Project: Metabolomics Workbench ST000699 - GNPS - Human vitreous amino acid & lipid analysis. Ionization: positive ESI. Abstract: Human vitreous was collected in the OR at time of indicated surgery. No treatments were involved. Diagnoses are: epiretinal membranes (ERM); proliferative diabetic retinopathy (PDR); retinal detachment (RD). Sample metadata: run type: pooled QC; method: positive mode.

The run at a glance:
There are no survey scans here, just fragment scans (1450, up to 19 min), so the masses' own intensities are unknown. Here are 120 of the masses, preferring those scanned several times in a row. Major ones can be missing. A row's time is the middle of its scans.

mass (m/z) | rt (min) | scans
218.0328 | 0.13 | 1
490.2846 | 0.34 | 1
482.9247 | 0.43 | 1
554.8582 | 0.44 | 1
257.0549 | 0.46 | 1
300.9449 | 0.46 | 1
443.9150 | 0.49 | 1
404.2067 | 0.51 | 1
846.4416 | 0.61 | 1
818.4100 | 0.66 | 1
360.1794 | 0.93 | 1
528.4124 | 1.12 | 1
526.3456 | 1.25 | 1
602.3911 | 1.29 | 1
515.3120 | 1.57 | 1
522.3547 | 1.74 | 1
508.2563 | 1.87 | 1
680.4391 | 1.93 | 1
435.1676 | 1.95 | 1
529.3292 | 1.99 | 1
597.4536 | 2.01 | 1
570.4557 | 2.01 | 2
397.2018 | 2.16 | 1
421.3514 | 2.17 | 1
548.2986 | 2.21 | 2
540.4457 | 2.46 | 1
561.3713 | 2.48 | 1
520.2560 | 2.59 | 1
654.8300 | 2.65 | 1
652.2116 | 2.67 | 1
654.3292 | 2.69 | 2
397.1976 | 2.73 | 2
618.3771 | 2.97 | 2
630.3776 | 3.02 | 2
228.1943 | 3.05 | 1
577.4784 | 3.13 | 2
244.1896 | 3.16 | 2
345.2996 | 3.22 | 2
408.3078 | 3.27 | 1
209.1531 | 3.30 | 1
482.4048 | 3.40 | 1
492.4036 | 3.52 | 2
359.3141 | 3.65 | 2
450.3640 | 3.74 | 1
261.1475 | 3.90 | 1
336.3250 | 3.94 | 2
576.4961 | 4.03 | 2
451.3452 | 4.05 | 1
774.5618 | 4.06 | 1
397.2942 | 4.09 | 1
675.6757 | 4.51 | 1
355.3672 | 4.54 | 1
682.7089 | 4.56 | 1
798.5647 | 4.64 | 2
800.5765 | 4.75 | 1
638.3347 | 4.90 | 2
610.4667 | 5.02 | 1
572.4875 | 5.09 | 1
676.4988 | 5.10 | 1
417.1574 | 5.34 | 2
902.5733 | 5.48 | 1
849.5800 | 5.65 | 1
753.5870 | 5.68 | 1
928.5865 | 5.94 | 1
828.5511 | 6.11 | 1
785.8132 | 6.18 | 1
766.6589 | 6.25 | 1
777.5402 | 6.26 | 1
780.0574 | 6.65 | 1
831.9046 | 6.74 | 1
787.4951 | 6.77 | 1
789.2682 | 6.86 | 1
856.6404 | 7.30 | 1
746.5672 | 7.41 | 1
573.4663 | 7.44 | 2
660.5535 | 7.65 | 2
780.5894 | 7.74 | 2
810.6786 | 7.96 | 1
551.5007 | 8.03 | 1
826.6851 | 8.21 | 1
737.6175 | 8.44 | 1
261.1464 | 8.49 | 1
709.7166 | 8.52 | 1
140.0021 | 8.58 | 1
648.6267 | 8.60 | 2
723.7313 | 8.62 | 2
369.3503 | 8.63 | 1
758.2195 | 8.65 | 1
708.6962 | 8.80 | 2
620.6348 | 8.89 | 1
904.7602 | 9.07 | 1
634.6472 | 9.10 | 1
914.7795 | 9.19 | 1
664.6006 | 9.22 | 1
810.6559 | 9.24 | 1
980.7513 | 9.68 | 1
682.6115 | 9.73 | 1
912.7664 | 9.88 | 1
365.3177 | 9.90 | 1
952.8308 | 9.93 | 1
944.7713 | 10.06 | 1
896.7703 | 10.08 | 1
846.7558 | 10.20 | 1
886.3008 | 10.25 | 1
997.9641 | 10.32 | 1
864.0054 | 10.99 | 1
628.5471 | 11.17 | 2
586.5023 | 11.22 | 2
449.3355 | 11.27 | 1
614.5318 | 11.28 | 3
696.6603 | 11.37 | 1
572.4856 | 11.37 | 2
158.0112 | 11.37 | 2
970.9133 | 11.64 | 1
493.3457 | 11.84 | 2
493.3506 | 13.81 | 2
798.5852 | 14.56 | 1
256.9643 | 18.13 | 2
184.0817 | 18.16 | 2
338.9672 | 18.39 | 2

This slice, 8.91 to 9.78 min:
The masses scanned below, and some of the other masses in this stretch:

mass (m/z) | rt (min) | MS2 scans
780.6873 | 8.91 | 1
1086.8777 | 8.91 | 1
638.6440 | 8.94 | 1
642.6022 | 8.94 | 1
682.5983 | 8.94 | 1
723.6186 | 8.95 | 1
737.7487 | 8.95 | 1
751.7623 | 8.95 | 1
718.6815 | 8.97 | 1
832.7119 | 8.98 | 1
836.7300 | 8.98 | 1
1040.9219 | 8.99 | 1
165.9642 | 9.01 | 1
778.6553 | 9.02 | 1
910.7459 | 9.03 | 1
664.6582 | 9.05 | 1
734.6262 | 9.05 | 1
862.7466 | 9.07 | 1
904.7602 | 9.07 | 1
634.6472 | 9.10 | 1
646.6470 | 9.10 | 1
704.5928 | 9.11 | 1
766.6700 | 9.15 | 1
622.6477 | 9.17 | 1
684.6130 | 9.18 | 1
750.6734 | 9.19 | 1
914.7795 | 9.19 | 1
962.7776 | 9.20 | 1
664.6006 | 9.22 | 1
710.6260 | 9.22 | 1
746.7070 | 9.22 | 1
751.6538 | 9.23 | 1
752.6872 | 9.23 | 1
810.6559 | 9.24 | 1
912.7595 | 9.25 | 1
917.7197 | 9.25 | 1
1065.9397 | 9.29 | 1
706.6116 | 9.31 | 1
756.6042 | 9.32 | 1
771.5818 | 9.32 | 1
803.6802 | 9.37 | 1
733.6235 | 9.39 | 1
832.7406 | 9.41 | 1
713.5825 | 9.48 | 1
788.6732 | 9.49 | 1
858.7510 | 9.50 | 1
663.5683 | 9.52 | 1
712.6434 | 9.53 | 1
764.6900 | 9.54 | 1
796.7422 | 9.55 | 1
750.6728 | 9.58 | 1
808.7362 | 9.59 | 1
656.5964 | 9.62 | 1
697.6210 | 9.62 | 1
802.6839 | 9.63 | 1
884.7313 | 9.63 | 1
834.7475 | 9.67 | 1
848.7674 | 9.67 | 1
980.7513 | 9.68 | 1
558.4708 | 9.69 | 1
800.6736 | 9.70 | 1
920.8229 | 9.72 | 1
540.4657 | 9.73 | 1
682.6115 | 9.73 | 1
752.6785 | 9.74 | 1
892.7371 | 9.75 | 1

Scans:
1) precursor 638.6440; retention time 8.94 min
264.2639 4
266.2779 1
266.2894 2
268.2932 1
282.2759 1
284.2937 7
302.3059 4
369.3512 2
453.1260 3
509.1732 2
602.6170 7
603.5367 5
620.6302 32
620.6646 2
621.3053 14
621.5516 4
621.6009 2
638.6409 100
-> Likely the lipid Cer 41:0;O2 (C41H83NO3, [M+H]+). A better scan would help confirm this. Estimated probability 0.76.
Fragment ions:
638.6409: C41H84NO3+ precursor
620.6302: C41H82NO2+ (loss of H2O)
302.3059: C18H40NO2+
284.2937: C18H38NO+

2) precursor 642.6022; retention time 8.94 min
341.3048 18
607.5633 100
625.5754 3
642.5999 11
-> Ion formula probably C39H80NO5+.
Fragment ions:
642.5999: C39H80NO5+ precursor
607.5633: C39H75O4+ (loss of H2O + NH3)
341.3048: C21H41O3+

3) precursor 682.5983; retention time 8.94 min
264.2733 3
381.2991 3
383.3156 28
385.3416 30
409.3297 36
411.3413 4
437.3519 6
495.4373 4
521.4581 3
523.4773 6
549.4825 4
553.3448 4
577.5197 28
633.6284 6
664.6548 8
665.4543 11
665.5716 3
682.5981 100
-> Ion formula probably C41H80NO6+.
Fragment ions:
682.5981: C41H80NO6+ precursor
665.5716: C41H77O6+ (loss of NH3)
577.5197: C37H69O4+
549.4825: C35H65O4+
521.4581: C33H61O4+
495.4373: C31H59O4+
409.3297: C25H45O4+
383.3156: C23H43O4+
381.2991: C23H41O4+

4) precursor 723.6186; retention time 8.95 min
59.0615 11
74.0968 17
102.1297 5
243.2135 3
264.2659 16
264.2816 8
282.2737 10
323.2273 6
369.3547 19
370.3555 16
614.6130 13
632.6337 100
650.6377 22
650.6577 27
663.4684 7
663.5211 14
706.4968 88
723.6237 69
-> Ion formula probably C43H83N2O6+. Another ion of the same compound would help confirm this.

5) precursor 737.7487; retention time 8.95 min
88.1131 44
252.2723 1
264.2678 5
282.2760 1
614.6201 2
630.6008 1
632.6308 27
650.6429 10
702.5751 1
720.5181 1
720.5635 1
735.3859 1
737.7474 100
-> Ranked ion formulas (unconfirmed): C47H97N2O3+, score 0.33. By mass alone: 88.1131 C5H14N+.

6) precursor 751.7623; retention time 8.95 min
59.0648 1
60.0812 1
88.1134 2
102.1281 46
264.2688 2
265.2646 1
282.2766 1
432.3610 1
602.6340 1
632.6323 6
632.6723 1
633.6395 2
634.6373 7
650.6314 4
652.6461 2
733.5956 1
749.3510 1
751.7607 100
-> Ranked ion formulas (unconfirmed): C48H99N2O3+, score 0.14. By mass alone: 102.1281 C6H16N+.

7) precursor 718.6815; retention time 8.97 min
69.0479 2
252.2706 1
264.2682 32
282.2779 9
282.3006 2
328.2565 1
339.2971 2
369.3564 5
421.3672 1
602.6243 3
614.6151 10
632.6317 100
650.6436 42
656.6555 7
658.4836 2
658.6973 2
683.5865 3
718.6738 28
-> Ranked ion formulas (unconfirmed): C45H88N3O3+, score 0.13.

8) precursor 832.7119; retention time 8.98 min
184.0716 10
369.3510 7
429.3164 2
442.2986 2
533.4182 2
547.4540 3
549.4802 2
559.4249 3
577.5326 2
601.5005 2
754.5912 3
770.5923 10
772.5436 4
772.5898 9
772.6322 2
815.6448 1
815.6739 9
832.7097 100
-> Lipid: PC O-40:0 (C48H98NO7P, [M+H]+).
Fragment ions:
832.7097: C48H99NO7P+ precursor
577.5326: C34H74O4P+
369.3510: C27H45+
184.0716: C5H15NO4P+

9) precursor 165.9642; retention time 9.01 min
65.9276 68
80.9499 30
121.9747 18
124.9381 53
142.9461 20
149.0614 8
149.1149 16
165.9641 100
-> Reads as inorganic or metal-containing ion. Estimated probability 0.80.

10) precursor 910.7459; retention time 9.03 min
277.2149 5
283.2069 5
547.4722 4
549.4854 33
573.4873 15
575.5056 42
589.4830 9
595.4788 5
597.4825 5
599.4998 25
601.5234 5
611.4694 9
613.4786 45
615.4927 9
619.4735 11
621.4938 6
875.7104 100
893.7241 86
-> Ion formula C55H101NNaO7+; adduct and structure open. Another ion of the same compound would help confirm this. Estimated probability 0.95.
Fragment ions:
893.7241: C55H98NaO7+ (loss of NH3)
601.5234: C39H69O4+
575.5056: C37H67O4+
283.2069: C20H27O+

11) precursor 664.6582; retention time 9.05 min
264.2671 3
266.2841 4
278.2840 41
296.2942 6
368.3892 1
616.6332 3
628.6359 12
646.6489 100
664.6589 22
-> C43H86NO3+; most likely C43H85NO3 as [M+H]+. No structure assigned. Estimated probability 0.99.
Fragment ions:
664.6589: C43H86NO3+ precursor
646.6489: C43H84NO2+ (loss of H2O)
628.6359: C43H82NO+ (loss of 2 H2O)
296.2942: C19H38NO+
278.2840: C19H36N+

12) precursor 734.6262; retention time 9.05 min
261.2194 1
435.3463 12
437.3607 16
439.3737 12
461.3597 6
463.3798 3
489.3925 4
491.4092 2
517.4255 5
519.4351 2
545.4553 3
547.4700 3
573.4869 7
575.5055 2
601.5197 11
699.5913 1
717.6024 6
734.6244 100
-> triacylglycerol; TG 42:3; C45H80O6; [M+NH4]+. Sum composition; the individual chains are not resolved.
Fragment ions:
734.6244: C45H84NO6+ precursor
717.6024: C45H81O6+ (loss of NH3)
699.5913: C45H79O5+ (loss of H2O + NH3)
601.5197: C39H69O4+
575.5055: C37H67O4+
573.4869: C37H65O4+
547.4700: C35H63O4+
545.4553: C35H61O4+
517.4255: C33H57O4+
491.4092: C31H55O4+
489.3925: C31H53O4+
463.3798: C29H51O4+
461.3597: C29H49O4+
437.3607: C27H49O4+
435.3463: C27H47O4+
261.2194: C18H29O+

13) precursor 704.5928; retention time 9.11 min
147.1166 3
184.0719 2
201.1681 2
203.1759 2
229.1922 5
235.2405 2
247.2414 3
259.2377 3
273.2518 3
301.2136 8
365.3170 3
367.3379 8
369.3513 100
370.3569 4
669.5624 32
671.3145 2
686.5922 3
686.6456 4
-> [M+NH4]+ of CE 20:5;O, C47H74O3. Estimated probability 0.91.
Fragment ions:
669.5624: C47H73O2+ (loss of H2O + NH3)
369.3513: C27H45+
367.3379: C27H43+
301.2136: C20H29O2+

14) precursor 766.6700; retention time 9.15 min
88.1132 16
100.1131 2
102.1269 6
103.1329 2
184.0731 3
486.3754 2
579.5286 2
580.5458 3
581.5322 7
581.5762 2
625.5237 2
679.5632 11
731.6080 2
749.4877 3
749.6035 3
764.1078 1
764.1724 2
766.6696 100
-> By mass alone: 102.1269 C6H16N+, 100.1131 C6H14N+, 88.1132 C5H14N+.

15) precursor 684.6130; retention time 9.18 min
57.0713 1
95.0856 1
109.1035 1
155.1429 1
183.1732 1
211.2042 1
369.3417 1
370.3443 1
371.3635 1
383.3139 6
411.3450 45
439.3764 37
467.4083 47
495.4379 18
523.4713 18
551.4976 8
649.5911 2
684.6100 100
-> Lipid: TG 38:0 (C41H78O6, [M+NH4]+). Sum composition; the individual chains are not resolved.
Fragment ions:
684.6100: C41H82NO6+ precursor
523.4713: C33H63O4+
495.4379: C31H59O4+
467.4083: C29H55O4+
439.3764: C27H51O4+
411.3450: C25H47O4+
383.3139: C23H43O4+

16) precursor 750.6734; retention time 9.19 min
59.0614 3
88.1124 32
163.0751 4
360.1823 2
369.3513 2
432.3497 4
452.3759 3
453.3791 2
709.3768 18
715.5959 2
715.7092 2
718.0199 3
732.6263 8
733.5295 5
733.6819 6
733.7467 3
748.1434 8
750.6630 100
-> By mass alone: 88.1124 C5H14N+, 59.0614 C2H7N2+.

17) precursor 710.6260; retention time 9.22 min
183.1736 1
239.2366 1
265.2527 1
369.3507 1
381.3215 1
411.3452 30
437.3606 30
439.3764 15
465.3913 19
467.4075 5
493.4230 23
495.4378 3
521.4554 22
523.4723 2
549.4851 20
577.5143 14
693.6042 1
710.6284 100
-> [M+NH4]+ of TG 40:1, C43H80O6 (rule-based lipid annotation). Sum composition; the individual chains are not resolved.
Fragment ions:
710.6284: C43H84NO6+ precursor
693.6042: C43H81O6+ (loss of NH3)
577.5143: C37H69O4+
549.4851: C35H65O4+
523.4723: C33H63O4+
521.4554: C33H61O4+
495.4378: C31H59O4+
493.4230: C31H57O4+
467.4075: C29H55O4+
465.3913: C29H53O4+
439.3764: C27H51O4+
437.3606: C27H49O4+
411.3452: C25H47O4+

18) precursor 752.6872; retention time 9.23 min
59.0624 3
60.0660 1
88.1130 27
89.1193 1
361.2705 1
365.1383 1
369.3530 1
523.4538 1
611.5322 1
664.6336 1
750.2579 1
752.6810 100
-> Ranked ion formulas (unconfirmed): C50H90NO3+, score 0.45. By mass alone: 88.1130 C5H14N+.

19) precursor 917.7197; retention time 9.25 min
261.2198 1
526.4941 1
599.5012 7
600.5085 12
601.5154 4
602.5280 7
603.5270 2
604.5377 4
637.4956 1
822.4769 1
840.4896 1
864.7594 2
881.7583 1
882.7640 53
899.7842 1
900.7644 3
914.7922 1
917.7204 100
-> Ion formula C57H98NaO7+; adduct and structure open. Another ion of the same compound would help confirm this.

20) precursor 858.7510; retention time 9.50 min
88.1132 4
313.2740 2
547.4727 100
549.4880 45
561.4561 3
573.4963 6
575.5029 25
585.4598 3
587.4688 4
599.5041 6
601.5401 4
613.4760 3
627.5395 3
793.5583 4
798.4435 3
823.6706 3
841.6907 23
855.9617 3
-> triacylglycerol; TG 51:4; C54H96O6; [M+NH4]+. Only the total of carbons and double bonds is known.
Fragment ions:
601.5401: C36H73O6+
599.5041: C39H67O4+
575.5029: C37H67O4+
549.4880: C35H65O4+
547.4727: C35H63O4+
88.1132: C5H14N+

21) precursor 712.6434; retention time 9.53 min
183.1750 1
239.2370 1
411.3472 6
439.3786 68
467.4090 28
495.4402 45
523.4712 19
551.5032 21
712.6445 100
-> Lipid: TG 40:0 (C43H82O6, [M+NH4]+).
Fragment ions:
712.6445: C43H86NO6+ precursor
551.5032: C35H67O4+
523.4712: C33H63O4+
495.4402: C31H59O4+
467.4090: C29H55O4+
439.3786: C27H51O4+
411.3472: C25H47O4+

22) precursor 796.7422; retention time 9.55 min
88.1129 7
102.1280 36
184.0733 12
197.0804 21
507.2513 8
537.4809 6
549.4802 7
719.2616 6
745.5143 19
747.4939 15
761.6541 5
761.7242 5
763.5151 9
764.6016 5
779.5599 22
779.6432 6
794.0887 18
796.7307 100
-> By mass alone: 102.1280 C6H16N+, 88.1129 C5H14N+.

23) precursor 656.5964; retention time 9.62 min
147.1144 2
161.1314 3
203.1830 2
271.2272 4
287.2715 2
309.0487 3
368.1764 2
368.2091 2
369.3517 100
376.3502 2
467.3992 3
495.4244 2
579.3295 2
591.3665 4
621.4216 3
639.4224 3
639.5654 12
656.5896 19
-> Ion formula probably C43H78NO3+. Another ion of the same compound would help confirm this. Estimated probability 0.68.
Fragment ions:
656.5896: C43H78NO3+ precursor
639.5654: C43H75O3+ (loss of NH3)
369.3517: C27H45+
271.2272: C16H31O3+

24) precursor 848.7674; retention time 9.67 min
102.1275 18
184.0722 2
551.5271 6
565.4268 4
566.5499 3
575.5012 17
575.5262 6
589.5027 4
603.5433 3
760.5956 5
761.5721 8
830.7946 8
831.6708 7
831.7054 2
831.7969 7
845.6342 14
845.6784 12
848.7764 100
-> Ion formula C53H102NO6+; adduct and structure open.

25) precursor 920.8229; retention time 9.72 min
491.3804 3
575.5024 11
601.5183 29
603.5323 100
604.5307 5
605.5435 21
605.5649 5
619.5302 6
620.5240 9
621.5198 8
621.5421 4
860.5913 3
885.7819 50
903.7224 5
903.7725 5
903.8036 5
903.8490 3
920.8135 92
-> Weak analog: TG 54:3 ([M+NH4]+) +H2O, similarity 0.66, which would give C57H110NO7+. Losses from the precursor: H2O + NH3 to 885.7819.

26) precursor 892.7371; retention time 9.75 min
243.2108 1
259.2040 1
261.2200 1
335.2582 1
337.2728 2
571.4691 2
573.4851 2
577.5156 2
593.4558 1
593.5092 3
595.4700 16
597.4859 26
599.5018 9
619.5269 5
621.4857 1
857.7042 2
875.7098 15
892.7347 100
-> [M+NH4]+ of TG 54:8, C57H94O6 (rule-based lipid annotation). Only the total of carbons and double bonds is known.
Fragment ions:
892.7347: C57H98NO6+ precursor
875.7098: C57H95O6+ (loss of NH3)
857.7042: C57H93O5+ (loss of H2O + NH3)
621.4857: C41H65O4+
619.5269: C39H71O5+
599.5018: C39H67O4+
597.4859: C39H65O4+
595.4700: C39H63O4+
593.5092: C37H69O5+
577.5156: C37H69O4+
573.4851: C37H65O4+
571.4691: C37H63O4+
337.2728: C21H37O3+
261.2200: C18H29O+

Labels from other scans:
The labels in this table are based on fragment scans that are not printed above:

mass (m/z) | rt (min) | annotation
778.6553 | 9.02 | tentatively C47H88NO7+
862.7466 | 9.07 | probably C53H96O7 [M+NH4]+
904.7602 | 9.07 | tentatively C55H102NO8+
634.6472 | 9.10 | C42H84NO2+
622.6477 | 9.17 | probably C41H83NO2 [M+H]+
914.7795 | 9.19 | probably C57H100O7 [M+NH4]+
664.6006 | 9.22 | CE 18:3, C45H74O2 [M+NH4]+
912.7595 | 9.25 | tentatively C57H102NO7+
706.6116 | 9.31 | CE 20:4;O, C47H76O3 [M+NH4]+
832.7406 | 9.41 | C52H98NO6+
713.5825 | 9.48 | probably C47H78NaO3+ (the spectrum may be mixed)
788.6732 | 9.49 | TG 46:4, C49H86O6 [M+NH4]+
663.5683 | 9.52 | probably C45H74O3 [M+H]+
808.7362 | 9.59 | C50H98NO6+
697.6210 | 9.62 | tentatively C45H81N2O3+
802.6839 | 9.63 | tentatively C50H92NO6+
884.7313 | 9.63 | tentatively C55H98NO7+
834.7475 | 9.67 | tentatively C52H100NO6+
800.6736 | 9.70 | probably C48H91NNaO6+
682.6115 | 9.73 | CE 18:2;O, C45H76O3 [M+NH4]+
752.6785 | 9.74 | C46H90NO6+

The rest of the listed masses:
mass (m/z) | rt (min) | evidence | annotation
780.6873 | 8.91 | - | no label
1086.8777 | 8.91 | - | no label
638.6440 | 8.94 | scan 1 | likely Cer 41:0;O2, C41H83NO3 [M+H]+
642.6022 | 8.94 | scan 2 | tentatively C39H80NO5+
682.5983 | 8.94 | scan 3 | tentatively C41H80NO6+
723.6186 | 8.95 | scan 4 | tentatively C43H83N2O6+
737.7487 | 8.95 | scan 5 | no label
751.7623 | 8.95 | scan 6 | no label
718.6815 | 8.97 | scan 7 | no label
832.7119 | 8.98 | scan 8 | PC O-40:0, C48H98NO7P [M+H]+
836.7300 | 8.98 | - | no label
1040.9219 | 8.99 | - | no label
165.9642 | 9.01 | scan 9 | probably an inorganic or metal-containing ion
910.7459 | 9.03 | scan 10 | probably C55H101NNaO7+
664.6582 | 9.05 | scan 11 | probably C43H85NO3 [M+H]+
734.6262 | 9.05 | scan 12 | TG 42:3, C45H80O6 [M+NH4]+
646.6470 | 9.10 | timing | probably [M+H-H2O]+ of the molecule that gives 664.6582 (C43H85NO3)
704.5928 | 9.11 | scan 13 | CE 20:5;O, C47H74O3 [M+NH4]+
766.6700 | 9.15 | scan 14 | no label
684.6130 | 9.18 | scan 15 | TG 38:0, C41H78O6 [M+NH4]+
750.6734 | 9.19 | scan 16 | no label
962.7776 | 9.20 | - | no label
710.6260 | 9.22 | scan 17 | TG 40:1, C43H80O6 [M+NH4]+
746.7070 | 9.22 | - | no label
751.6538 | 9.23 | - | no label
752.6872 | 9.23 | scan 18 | no label
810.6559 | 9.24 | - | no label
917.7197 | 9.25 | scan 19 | probably C57H98NaO7+
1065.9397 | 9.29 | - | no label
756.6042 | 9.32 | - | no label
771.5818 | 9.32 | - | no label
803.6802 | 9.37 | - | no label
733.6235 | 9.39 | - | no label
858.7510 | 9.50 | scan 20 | TG 51:4, C54H96O6 [M+NH4]+
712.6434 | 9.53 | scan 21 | TG 40:0, C43H82O6 [M+NH4]+
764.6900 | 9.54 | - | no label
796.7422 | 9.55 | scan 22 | no label
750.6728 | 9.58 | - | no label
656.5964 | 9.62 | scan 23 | tentatively C43H78NO3+
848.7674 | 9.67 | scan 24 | probably C53H102NO6+
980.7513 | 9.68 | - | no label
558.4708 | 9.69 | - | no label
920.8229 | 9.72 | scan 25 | no label
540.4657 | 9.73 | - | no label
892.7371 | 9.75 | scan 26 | TG 54:8, C57H94O6 [M+NH4]+

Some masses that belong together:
- At 9.05 min, 2 masses probably come from one molecule, C43H85NO3: 664.6582 [M+H]+ and 646.6470 [M+H-H2O]+.